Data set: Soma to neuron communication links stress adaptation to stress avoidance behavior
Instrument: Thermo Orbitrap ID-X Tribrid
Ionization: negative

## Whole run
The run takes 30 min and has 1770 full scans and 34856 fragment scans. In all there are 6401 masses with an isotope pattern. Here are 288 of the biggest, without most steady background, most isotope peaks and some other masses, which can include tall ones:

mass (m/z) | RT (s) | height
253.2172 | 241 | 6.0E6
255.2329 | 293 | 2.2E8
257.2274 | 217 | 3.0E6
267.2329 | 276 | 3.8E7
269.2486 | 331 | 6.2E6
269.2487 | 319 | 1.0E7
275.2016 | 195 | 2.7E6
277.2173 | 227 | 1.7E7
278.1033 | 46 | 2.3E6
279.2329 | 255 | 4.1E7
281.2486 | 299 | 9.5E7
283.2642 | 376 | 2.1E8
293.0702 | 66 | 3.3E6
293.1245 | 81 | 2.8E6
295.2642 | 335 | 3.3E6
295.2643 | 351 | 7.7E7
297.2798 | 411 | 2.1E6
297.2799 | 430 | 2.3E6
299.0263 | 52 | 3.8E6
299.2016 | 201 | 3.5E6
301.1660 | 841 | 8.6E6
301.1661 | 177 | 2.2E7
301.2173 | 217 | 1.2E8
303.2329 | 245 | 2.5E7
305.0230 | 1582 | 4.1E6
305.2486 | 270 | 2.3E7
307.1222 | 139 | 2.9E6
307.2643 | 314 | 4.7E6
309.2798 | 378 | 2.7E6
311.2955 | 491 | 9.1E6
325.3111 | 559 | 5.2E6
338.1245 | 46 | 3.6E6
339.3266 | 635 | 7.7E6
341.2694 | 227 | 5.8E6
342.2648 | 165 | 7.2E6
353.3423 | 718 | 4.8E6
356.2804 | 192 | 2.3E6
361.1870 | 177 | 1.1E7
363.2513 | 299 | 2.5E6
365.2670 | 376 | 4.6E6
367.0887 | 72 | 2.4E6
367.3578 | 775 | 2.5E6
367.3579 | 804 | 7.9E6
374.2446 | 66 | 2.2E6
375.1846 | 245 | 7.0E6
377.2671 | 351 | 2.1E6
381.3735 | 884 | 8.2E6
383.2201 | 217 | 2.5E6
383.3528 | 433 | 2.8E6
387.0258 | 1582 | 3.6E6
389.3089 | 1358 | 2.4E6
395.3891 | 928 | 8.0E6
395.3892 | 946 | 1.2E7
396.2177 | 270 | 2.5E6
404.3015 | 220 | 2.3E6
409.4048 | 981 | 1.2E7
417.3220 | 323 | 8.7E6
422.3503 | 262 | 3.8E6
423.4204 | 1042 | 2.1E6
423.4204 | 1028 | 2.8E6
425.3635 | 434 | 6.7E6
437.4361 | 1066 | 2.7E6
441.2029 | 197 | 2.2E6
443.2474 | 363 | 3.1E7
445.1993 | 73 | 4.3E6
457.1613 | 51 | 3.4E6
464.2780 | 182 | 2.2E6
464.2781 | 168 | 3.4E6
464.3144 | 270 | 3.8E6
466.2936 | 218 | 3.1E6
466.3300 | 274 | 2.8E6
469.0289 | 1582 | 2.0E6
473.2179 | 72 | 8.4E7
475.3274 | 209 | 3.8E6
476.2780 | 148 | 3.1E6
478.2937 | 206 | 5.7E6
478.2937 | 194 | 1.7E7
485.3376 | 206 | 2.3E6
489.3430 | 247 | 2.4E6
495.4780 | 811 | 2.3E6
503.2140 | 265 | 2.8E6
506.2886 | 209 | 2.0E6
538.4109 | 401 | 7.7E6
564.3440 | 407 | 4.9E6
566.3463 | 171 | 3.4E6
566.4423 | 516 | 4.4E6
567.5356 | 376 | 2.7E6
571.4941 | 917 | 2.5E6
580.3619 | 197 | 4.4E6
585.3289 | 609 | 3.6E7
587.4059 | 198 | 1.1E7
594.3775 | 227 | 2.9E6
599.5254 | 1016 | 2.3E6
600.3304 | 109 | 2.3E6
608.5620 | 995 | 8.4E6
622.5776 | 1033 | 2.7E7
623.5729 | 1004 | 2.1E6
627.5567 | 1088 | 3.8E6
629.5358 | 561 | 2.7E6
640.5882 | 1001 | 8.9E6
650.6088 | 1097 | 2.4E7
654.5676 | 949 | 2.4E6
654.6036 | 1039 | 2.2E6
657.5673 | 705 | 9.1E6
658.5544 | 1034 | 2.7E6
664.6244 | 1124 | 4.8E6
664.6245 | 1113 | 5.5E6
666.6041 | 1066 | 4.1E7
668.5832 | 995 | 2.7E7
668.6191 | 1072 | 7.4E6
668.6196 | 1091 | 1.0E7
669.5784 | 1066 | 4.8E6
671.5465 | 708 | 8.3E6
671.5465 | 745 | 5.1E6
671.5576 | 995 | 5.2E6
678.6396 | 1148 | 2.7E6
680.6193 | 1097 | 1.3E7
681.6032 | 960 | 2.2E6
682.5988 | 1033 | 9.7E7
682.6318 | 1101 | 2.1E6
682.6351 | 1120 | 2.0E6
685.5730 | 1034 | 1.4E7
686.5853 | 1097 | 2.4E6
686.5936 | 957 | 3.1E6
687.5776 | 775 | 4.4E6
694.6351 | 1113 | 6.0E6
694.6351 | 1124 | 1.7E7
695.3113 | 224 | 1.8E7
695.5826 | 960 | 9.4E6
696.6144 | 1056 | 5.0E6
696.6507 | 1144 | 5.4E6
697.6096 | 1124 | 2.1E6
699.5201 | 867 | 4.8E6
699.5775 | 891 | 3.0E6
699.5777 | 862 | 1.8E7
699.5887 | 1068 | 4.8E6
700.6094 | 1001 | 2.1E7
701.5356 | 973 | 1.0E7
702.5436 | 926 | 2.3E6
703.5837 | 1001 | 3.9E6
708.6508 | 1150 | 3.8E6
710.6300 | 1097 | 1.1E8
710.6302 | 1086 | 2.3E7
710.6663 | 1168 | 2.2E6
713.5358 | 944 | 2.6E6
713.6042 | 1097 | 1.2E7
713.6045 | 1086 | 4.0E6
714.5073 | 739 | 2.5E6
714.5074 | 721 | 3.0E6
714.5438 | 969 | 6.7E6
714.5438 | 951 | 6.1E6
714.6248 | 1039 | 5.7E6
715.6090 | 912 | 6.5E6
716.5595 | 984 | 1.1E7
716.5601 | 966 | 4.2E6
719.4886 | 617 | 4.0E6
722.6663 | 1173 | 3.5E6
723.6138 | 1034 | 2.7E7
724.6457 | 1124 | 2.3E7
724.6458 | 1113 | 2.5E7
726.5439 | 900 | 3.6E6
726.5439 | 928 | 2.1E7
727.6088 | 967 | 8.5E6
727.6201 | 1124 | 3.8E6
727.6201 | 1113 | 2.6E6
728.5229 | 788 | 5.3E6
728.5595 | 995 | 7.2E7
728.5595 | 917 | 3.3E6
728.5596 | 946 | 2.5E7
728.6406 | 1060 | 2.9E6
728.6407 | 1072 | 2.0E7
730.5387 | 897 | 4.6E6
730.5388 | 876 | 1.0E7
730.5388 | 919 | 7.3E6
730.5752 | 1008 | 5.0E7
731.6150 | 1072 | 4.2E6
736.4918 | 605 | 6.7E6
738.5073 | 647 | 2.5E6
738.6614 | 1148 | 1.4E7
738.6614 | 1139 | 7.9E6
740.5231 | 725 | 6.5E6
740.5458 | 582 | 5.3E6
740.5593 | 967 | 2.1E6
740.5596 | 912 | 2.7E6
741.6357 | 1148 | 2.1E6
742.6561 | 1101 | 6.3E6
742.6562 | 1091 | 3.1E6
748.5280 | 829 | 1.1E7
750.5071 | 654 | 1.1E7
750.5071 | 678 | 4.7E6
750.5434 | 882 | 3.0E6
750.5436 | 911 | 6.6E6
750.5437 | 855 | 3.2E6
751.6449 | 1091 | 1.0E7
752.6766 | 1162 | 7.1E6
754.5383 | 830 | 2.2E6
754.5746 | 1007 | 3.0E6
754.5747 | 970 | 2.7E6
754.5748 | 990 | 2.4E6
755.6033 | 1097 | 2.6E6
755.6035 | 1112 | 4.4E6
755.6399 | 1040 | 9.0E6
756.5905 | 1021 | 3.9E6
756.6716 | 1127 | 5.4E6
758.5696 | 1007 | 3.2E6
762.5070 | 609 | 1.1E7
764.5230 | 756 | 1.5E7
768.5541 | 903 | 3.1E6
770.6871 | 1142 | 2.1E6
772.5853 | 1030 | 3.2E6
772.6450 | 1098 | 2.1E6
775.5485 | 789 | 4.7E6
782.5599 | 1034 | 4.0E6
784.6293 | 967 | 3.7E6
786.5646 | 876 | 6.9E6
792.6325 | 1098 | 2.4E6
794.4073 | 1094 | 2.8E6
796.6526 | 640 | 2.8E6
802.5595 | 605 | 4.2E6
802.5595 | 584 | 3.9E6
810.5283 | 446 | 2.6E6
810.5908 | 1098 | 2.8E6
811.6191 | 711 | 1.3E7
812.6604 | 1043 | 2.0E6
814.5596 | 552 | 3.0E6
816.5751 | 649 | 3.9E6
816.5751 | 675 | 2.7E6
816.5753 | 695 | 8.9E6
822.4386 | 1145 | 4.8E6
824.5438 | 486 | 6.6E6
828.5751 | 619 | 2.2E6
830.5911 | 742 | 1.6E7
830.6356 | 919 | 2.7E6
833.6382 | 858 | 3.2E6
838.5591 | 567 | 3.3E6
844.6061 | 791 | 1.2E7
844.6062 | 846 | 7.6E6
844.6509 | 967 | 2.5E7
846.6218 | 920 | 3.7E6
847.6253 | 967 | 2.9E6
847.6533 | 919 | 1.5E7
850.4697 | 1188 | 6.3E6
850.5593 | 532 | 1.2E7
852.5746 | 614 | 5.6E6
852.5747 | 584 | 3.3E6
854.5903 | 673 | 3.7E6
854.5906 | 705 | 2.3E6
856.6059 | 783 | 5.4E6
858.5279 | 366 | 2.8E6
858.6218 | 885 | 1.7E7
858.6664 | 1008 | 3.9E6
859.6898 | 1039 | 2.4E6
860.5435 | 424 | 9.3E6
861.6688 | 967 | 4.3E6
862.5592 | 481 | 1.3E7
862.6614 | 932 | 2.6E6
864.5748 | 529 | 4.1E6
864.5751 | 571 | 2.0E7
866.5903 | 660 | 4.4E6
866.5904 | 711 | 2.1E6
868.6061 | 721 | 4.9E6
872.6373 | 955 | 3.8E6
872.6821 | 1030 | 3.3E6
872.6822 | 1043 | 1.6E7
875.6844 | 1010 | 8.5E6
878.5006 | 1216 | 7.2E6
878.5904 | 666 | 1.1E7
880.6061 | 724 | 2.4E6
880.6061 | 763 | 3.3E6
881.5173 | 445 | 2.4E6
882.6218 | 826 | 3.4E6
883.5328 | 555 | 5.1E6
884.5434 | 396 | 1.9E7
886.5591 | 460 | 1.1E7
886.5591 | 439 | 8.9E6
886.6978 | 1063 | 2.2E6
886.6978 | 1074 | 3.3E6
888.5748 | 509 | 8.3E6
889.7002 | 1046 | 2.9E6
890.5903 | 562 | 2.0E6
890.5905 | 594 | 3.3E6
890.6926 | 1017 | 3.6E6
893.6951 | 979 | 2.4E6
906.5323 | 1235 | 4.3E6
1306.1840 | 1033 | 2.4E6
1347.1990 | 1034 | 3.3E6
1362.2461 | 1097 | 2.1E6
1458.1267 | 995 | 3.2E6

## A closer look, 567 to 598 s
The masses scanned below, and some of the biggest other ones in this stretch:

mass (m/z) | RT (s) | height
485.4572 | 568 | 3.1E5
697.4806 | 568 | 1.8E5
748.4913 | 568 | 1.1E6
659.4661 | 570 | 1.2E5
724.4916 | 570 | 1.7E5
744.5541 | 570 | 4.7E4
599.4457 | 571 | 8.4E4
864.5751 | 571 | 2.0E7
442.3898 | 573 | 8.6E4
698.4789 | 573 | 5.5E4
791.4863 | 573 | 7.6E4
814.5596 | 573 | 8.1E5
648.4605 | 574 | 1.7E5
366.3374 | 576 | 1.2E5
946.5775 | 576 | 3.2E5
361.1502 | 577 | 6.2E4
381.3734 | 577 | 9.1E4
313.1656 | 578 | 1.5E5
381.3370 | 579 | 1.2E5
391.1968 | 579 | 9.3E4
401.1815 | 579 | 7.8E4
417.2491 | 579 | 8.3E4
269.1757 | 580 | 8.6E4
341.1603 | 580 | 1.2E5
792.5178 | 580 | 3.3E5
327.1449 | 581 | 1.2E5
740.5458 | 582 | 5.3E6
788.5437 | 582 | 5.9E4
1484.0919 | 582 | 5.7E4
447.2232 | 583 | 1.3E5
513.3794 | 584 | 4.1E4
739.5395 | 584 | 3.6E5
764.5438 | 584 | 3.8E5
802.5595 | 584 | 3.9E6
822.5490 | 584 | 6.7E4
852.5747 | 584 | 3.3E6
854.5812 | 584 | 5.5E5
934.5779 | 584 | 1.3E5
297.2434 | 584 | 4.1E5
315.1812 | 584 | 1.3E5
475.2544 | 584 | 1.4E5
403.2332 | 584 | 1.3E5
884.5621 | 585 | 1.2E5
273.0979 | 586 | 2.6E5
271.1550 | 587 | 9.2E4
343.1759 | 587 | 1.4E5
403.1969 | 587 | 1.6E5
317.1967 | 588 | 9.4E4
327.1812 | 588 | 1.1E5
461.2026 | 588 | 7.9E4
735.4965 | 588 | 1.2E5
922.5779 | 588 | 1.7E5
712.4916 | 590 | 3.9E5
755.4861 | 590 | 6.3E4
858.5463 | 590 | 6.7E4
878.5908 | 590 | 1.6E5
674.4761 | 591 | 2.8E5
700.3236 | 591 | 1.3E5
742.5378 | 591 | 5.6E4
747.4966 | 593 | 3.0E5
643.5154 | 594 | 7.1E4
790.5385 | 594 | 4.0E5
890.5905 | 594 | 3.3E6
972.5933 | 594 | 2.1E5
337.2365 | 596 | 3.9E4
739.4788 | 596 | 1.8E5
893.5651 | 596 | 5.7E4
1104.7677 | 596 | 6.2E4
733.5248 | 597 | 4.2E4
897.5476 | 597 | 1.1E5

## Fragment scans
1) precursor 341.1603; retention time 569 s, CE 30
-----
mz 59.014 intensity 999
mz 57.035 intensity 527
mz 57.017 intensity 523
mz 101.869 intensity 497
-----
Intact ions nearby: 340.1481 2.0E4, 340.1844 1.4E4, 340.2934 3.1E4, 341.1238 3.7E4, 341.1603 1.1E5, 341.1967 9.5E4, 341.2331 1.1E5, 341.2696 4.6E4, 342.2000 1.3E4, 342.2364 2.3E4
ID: Composition C17H25O7-; not identified further. Estimated probability 0.93.
Peak formulas, by exact mass: 59.014 C2H3O2- | 57.035 C3H5O-

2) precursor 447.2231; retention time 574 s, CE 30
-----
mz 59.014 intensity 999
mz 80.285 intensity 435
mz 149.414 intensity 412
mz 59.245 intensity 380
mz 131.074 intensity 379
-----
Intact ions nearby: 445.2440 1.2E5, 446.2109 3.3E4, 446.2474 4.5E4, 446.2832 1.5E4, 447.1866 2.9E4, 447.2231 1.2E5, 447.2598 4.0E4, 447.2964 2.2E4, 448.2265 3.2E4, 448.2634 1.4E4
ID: Composition C21H35O10-; not identified further. A better scan would help confirm this. Much of the strong signal is not assigned to this ion.

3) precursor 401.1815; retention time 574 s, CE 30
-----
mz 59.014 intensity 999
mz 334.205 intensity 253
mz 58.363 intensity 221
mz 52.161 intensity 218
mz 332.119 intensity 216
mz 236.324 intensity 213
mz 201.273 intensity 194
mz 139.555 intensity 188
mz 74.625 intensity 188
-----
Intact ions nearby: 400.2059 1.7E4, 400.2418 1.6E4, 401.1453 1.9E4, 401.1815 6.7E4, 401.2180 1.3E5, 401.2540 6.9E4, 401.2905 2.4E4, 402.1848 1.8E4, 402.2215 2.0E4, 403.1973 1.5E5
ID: Ion formula probably C19H29O9-. A better scan would help confirm this. Much of the strong signal is not assigned to this ion. The spectrum may be mixed.

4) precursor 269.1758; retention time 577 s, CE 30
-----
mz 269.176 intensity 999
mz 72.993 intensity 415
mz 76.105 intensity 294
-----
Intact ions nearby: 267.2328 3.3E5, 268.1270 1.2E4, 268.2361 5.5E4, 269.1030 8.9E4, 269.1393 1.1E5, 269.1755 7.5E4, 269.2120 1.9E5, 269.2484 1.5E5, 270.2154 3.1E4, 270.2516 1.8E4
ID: Ion formula probably C15H25O4-. A better scan would help confirm this. Estimated probability 0.89. The spectrum may be mixed.
Peak formulas, by exact mass: 269.176 C15H25O4- precursor | 72.993 C2HO3-

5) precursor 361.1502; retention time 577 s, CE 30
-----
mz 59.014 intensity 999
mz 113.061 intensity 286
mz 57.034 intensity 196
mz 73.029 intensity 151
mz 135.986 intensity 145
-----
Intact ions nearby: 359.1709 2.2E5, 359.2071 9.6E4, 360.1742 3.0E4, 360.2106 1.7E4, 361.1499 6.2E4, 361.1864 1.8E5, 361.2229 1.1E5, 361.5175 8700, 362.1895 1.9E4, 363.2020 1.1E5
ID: Ion formula probably C16H25O9-. Estimated probability 0.72. The spectrum may be mixed.
Peak formulas, by exact mass: 113.061 C6H9O2- | 73.029 C3H5O2- | 59.014 C2H3O2- | 57.034 C3H5O-

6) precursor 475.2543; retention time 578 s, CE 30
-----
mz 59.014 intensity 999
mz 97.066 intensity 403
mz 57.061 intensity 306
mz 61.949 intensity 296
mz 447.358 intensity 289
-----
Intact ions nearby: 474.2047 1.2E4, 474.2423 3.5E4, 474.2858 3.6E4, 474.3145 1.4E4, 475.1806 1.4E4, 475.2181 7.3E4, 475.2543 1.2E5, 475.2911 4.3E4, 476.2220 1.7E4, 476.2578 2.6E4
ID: Composition C23H39O10-; not identified further. A better scan would help confirm this. Estimated probability 0.94. The spectrum may be mixed.
Peak formulas, by exact mass: 97.066 C6H9O- | 59.014 C2H3O2-

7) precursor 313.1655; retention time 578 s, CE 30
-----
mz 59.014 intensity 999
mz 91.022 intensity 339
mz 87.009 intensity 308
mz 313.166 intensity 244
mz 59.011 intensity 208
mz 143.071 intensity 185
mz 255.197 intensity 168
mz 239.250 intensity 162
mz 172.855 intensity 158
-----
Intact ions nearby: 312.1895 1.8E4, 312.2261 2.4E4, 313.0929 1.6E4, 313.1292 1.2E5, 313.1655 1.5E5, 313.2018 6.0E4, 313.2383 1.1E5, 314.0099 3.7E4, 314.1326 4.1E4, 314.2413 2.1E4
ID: Ion formula probably C16H25O6-. A better scan would help confirm this. Estimated probability 0.82. The spectrum may be mixed.
Peak formulas, by exact mass: 313.166 C16H25O6- precursor | 143.071 C7H11O3- | 87.009 C3H3O3- | 59.014 C2H3O2-

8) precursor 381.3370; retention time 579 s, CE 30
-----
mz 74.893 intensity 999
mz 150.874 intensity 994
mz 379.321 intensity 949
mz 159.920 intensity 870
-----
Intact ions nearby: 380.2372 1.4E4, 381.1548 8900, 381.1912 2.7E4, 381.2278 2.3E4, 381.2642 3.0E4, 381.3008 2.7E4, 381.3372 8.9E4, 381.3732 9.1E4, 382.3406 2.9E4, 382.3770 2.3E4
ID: Ion formula probably C24H45O3-. The spectrum may be mixed.

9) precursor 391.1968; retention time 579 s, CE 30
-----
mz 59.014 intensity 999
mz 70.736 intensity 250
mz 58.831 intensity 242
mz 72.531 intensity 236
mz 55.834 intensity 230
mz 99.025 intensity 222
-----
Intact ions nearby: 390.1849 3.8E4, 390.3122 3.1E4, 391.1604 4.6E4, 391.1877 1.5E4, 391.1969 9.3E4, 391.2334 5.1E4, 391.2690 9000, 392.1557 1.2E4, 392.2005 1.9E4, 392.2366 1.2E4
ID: Ion formula probably C18H31O9-. A better scan would help confirm this. The spectrum may be mixed.

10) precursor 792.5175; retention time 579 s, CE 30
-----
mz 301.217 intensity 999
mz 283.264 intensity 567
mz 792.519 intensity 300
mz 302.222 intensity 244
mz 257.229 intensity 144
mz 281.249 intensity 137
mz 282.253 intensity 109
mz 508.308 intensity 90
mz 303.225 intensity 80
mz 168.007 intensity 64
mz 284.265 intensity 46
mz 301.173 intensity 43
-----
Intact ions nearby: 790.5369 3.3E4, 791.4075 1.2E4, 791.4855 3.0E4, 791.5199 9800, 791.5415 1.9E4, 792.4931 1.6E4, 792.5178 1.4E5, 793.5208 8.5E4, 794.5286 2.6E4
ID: Likely formula C44H76NO9P ([M-H]-, ion C44H75NO9P-). Estimated probability 0.79. Class: Glycerophospholipids.
Peak formulas, by exact mass: 792.519 C44H75NO9P- precursor | 301.217 C20H29O2- | 283.264 C18H35O2- | 281.249 C18H33O2- | 168.007 C3H7NO5P-
Possible structures for C44H76NO9P [M-H]- (probability): CCC=CCC=CCC=CCC=CCC=CCCCC(=O)OCC(COP(=O)(O)OCCNC(=O)CCCCC)OC(=O)CCCCCCCCCCCC, p=11% | CCC=CCC=CCC=CCC=CCC=CCCCC(=O)OC(COC(=O)CCCCCCCCCCCCCCCCC)COP(=O)(O)OCCNC=O (in silico), p=5% | CCC=CCC=CCC=CCC=CCC=CCCCC(=O)OC(COC(=O)CCCCCCCCCCCC)COP(=O)(O)OCCNC(=O)CCCCC, p=4% | CCC=CCC=CCC=CCC=CCC=CCCCC(=O)OC(COC(=O)CC)COP(=O)(O)OCCNC(=O)CCCCCCCCCCCCCCC, p=3% | other, p=77%

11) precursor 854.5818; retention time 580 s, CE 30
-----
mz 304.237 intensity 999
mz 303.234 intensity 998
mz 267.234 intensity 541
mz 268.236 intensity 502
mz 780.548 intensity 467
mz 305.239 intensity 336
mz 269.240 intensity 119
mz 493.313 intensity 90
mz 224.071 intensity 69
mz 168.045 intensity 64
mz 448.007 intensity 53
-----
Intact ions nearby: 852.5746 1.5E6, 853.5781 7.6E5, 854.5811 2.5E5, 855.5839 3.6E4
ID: Ion formula probably C47H83NO10P-. What was isolated is the M+2 isotope of that ion.

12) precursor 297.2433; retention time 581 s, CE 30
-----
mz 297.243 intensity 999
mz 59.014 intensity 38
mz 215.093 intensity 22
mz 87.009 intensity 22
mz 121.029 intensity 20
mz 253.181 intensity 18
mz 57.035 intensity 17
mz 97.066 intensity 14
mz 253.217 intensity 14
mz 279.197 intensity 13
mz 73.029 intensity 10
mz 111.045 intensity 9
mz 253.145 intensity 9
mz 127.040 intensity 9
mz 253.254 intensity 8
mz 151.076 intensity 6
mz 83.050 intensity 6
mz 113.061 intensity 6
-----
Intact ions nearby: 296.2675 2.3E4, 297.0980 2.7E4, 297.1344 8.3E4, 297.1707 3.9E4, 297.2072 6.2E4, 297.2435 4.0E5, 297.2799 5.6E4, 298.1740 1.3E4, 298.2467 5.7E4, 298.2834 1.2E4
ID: Likely formula C18H34O3 ([M-H]-, ion C18H33O3-). Estimated probability 0.79.
Peak formulas, by exact mass: 297.243 C18H33O3- precursor | 253.254 C17H33O- loss of CO2 | 253.217 C16H29O2- loss of C2H4O | 253.181 C15H25O3- loss of C3H8 | 151.076 C9H11O2- | 127.040 C6H7O3- | 113.061 C6H9O2- | 111.045 C6H7O2- | 97.066 C6H9O- | 87.009 C3H3O3- | 83.050 C5H7O- | 73.029 C3H5O2- | 59.014 C2H3O2- | 57.035 C3H5O-

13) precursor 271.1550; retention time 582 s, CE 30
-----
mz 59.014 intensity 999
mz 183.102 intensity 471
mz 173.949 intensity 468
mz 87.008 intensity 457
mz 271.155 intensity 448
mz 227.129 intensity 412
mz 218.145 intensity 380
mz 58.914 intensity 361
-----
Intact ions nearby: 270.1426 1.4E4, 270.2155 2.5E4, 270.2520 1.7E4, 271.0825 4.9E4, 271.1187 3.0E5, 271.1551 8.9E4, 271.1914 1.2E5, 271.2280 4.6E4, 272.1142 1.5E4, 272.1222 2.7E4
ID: Ion formula probably C14H23O5-. Estimated probability 0.67. The spectrum may be mixed.
Peak formulas, by exact mass: 271.155 C14H23O5- precursor | 227.129 C12H19O4- loss of C2H4O | 183.102 C10H15O3- loss of C4H8O2 | 87.008 C3H3O3- | 59.014 C2H3O2-

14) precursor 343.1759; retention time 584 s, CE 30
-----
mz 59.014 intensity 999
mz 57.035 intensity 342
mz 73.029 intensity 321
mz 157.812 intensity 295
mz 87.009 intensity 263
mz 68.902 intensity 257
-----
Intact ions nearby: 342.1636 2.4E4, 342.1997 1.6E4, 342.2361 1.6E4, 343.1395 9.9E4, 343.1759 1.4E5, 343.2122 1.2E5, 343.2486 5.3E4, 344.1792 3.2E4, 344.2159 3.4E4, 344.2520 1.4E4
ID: Composition C17H27O7-; not identified further. Estimated probability 0.99.
Peak formulas, by exact mass: 87.009 C3H3O3- | 73.029 C3H5O2- | 59.014 C2H3O2- | 57.035 C3H5O-

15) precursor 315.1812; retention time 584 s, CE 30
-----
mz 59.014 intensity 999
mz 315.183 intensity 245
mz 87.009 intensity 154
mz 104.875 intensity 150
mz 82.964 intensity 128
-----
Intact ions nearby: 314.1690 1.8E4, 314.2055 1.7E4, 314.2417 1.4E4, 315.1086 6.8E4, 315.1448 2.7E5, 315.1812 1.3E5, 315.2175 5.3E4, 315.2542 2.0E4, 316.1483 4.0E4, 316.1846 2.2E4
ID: Composition C16H27O6-; not identified further. Estimated probability 0.97.
Peak formulas, by exact mass: 315.183 C16H27O6- precursor | 87.009 C3H3O3- | 59.014 C2H3O2-

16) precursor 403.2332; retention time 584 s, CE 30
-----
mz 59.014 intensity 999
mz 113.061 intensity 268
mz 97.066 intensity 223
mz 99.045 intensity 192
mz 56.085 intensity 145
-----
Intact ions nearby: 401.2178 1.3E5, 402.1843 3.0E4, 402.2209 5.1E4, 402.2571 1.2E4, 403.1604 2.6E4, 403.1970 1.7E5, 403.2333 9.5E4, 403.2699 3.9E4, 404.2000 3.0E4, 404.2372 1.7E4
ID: Composition C20H35O8-; not identified further. Estimated probability 0.98.
Peak formulas, by exact mass: 113.061 C6H9O2- | 99.045 C5H7O2- | 97.066 C6H9O- | 59.014 C2H3O2-

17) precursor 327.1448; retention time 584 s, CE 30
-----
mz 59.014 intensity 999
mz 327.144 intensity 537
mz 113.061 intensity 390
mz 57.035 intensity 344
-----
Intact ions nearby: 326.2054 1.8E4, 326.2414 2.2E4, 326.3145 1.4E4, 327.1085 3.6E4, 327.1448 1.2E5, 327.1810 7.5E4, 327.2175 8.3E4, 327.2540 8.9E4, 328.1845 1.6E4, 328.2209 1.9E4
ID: Composition C16H23O7-; not identified further. Estimated probability 0.99.
Peak formulas, by exact mass: 327.144 C16H23O7- precursor | 113.061 C6H9O2- | 59.014 C2H3O2- | 57.035 C3H5O-

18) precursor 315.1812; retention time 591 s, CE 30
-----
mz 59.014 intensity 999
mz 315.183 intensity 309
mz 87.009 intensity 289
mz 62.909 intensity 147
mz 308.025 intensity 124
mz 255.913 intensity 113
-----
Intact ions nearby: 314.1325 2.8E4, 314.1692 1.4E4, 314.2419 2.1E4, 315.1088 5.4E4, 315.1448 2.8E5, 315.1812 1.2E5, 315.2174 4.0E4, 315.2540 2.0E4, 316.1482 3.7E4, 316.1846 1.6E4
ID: Composition C16H27O6-; not identified further. Estimated probability 0.91.
Peak formulas, by exact mass: 315.183 C16H27O6- precursor | 87.009 C3H3O3- | 59.014 C2H3O2-

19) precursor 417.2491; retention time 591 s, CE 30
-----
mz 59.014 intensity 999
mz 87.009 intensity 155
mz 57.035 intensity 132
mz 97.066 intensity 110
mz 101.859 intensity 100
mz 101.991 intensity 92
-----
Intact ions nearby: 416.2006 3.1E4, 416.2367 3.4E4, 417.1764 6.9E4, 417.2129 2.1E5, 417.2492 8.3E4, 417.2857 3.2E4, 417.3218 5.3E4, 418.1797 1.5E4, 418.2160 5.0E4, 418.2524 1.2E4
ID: Composition C21H37O8-; not identified further. Estimated probability 0.96.
Peak formulas, by exact mass: 97.066 C6H9O- | 87.009 C3H3O3- | 59.014 C2H3O2- | 57.035 C3H5O-

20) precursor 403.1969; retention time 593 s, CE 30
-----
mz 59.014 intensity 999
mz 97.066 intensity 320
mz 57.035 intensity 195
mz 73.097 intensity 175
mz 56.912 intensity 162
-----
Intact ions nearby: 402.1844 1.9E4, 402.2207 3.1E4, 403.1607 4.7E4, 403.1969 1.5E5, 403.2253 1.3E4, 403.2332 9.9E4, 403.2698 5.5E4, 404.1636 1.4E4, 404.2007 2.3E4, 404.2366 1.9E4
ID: Composition C19H31O9-; not identified further. Estimated probability 0.90.
Peak formulas, by exact mass: 97.066 C6H9O- | 59.014 C2H3O2- | 57.035 C3H5O-

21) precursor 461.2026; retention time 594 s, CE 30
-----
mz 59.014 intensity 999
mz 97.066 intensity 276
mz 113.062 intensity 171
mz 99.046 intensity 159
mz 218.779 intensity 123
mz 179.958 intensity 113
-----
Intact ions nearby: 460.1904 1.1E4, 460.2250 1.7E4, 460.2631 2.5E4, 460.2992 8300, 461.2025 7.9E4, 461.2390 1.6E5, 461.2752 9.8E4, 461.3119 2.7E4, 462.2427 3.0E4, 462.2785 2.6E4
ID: Composition C21H33O11-; not identified further. Estimated probability 0.99.
Peak formulas, by exact mass: 113.062 C6H9O2- | 99.046 C5H7O2- | 97.066 C6H9O- | 59.014 C2H3O2-

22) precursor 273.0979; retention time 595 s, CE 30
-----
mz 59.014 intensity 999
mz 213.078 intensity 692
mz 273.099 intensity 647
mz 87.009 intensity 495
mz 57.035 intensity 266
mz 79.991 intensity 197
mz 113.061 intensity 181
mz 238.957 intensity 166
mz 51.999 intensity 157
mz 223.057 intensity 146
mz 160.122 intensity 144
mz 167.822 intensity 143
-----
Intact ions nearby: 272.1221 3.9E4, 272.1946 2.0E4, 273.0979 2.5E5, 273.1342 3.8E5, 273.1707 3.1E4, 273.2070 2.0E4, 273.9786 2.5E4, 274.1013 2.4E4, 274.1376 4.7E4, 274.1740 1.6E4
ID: Composition C12H17O7-; not identified further. Estimated probability 0.99.
Peak formulas, by exact mass: 273.099 C12H17O7- precursor | 213.078 C10H13O5- loss of C2H4O2 | 113.061 C6H9O2- | 87.009 C3H3O3- | 79.991 C4O2-• | 59.014 C2H3O2- | 57.035 C3H5O-

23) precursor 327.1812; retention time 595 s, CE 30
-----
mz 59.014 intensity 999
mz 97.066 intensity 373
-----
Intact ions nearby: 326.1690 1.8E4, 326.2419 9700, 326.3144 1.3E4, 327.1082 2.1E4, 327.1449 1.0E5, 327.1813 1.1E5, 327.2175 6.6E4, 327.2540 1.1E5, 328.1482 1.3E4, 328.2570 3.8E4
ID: Composition C17H27O6-; not identified further. Estimated probability 0.98.
Peak formulas, by exact mass: 97.066 C6H9O- | 59.014 C2H3O2-

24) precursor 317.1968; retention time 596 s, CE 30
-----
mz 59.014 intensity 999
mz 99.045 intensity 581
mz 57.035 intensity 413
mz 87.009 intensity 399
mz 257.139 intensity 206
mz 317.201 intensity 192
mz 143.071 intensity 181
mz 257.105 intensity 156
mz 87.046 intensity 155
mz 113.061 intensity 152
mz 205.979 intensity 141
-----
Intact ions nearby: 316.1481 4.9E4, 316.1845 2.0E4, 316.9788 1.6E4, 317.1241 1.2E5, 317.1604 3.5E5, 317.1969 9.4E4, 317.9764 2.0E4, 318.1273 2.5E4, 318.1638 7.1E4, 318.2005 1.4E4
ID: Composition C16H29O6-; not identified further. Estimated probability 0.98.
Peak formulas, by exact mass: 257.139 C13H21O5- loss of C3H8O | 143.071 C7H11O3- | 113.061 C6H9O2- | 99.045 C5H7O2- | 87.046 C4H7O2- | 87.009 C3H3O3- | 59.014 C2H3O2- | 57.035 C3H5O-

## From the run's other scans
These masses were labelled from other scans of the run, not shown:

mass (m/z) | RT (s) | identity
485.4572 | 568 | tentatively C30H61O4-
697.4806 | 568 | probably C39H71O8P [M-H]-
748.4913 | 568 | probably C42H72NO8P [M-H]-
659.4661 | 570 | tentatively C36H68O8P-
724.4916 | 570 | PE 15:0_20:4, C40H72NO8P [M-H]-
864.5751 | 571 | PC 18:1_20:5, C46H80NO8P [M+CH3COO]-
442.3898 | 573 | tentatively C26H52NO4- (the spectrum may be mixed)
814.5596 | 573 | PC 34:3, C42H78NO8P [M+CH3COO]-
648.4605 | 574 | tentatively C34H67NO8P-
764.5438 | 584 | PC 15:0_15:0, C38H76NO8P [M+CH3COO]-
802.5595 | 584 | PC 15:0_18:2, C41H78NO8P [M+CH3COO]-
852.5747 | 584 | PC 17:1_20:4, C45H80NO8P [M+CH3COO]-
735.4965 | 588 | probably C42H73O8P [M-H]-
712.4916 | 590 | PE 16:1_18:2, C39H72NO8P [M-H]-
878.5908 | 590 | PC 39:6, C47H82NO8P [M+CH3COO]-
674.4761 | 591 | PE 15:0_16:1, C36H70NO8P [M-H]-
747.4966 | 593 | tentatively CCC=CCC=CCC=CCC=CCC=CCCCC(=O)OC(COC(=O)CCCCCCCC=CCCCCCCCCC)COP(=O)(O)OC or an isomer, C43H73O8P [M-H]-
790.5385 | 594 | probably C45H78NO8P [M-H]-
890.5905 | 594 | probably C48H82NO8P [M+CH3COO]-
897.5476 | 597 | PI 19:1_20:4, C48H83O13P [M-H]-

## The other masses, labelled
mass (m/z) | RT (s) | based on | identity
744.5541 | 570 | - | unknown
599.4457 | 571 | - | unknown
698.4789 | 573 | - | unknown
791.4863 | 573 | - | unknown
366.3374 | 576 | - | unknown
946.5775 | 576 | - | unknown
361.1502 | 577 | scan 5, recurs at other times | tentatively C16H25O9- (the spectrum may be mixed) (perhaps background, or a peak's tail)
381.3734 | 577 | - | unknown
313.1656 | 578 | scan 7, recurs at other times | tentatively C16H25O6- (the spectrum may be mixed) (perhaps background, or a peak's tail)
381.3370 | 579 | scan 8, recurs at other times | tentatively C24H45O3- (the spectrum may be mixed) (perhaps background, or a peak's tail)
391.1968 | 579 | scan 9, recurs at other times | tentatively C18H31O9- (the spectrum may be mixed) (perhaps background, or a peak's tail)
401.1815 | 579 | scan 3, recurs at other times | tentatively C19H29O9- (the spectrum may be mixed) (perhaps background, or a peak's tail)
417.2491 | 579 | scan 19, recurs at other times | C21H37O8- (perhaps background, or a peak's tail)
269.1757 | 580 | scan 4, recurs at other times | tentatively C15H25O4- (the spectrum may be mixed) (perhaps background, or a peak's tail)
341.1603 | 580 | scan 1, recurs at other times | C17H25O7- (perhaps background, or a peak's tail)
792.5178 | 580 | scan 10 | probably C44H76NO9P [M-H]-
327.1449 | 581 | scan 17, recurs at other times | C16H23O7- (perhaps background, or a peak's tail)
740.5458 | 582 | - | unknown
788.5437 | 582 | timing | probably [M+HCOO]- of the molecule that gives 802.5595 (PC 15:0_18:2)
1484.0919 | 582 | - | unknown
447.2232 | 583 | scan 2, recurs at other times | probably C21H35O10- (the spectrum may be mixed) (perhaps background, or a peak's tail)
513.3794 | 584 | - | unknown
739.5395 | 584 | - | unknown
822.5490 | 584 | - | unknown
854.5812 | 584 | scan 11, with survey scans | probably an isotope peak of 852.5747
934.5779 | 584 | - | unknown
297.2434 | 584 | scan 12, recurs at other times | probably C18H34O3 [M-H]- (perhaps background, or a peak's tail)
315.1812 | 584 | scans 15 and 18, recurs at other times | C16H27O6- (perhaps background, or a peak's tail)
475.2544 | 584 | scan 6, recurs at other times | probably C23H39O10- (the spectrum may be mixed) (perhaps background, or a peak's tail)
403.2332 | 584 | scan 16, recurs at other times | C20H35O8- (perhaps background, or a peak's tail)
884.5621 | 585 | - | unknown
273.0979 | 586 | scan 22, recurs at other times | C12H17O7- (perhaps background, or a peak's tail)
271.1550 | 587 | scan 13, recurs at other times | tentatively C14H23O5- (the spectrum may be mixed) (perhaps background, or a peak's tail)
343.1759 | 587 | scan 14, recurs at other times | C17H27O7- (perhaps background, or a peak's tail)
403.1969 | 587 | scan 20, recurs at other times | C19H31O9- (perhaps background, or a peak's tail)
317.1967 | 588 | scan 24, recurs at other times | C16H29O6- (perhaps background, or a peak's tail)
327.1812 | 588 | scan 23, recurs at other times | C17H27O6- (perhaps background, or a peak's tail)
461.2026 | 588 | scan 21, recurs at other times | C21H33O11- (perhaps background, or a peak's tail)
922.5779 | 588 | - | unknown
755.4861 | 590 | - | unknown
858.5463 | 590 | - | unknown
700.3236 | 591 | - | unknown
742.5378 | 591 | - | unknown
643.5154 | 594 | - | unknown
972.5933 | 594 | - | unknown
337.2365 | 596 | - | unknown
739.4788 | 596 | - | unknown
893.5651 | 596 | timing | probably [M+NO3]- of the molecule that gives 890.5905 (C48H82NO8P)
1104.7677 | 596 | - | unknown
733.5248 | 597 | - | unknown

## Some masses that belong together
- At 584 s, 2 masses probably come from one molecule, PC 15:0_18:2 (C41H78NO8P): 802.5595 [M+CH3COO]- and 788.5437 [M+HCOO]-.
- At 594 s, 2 masses probably come from one molecule, C48H82NO8P: 890.5905 [M+CH3COO]- and 893.5651 [M+NO3]-.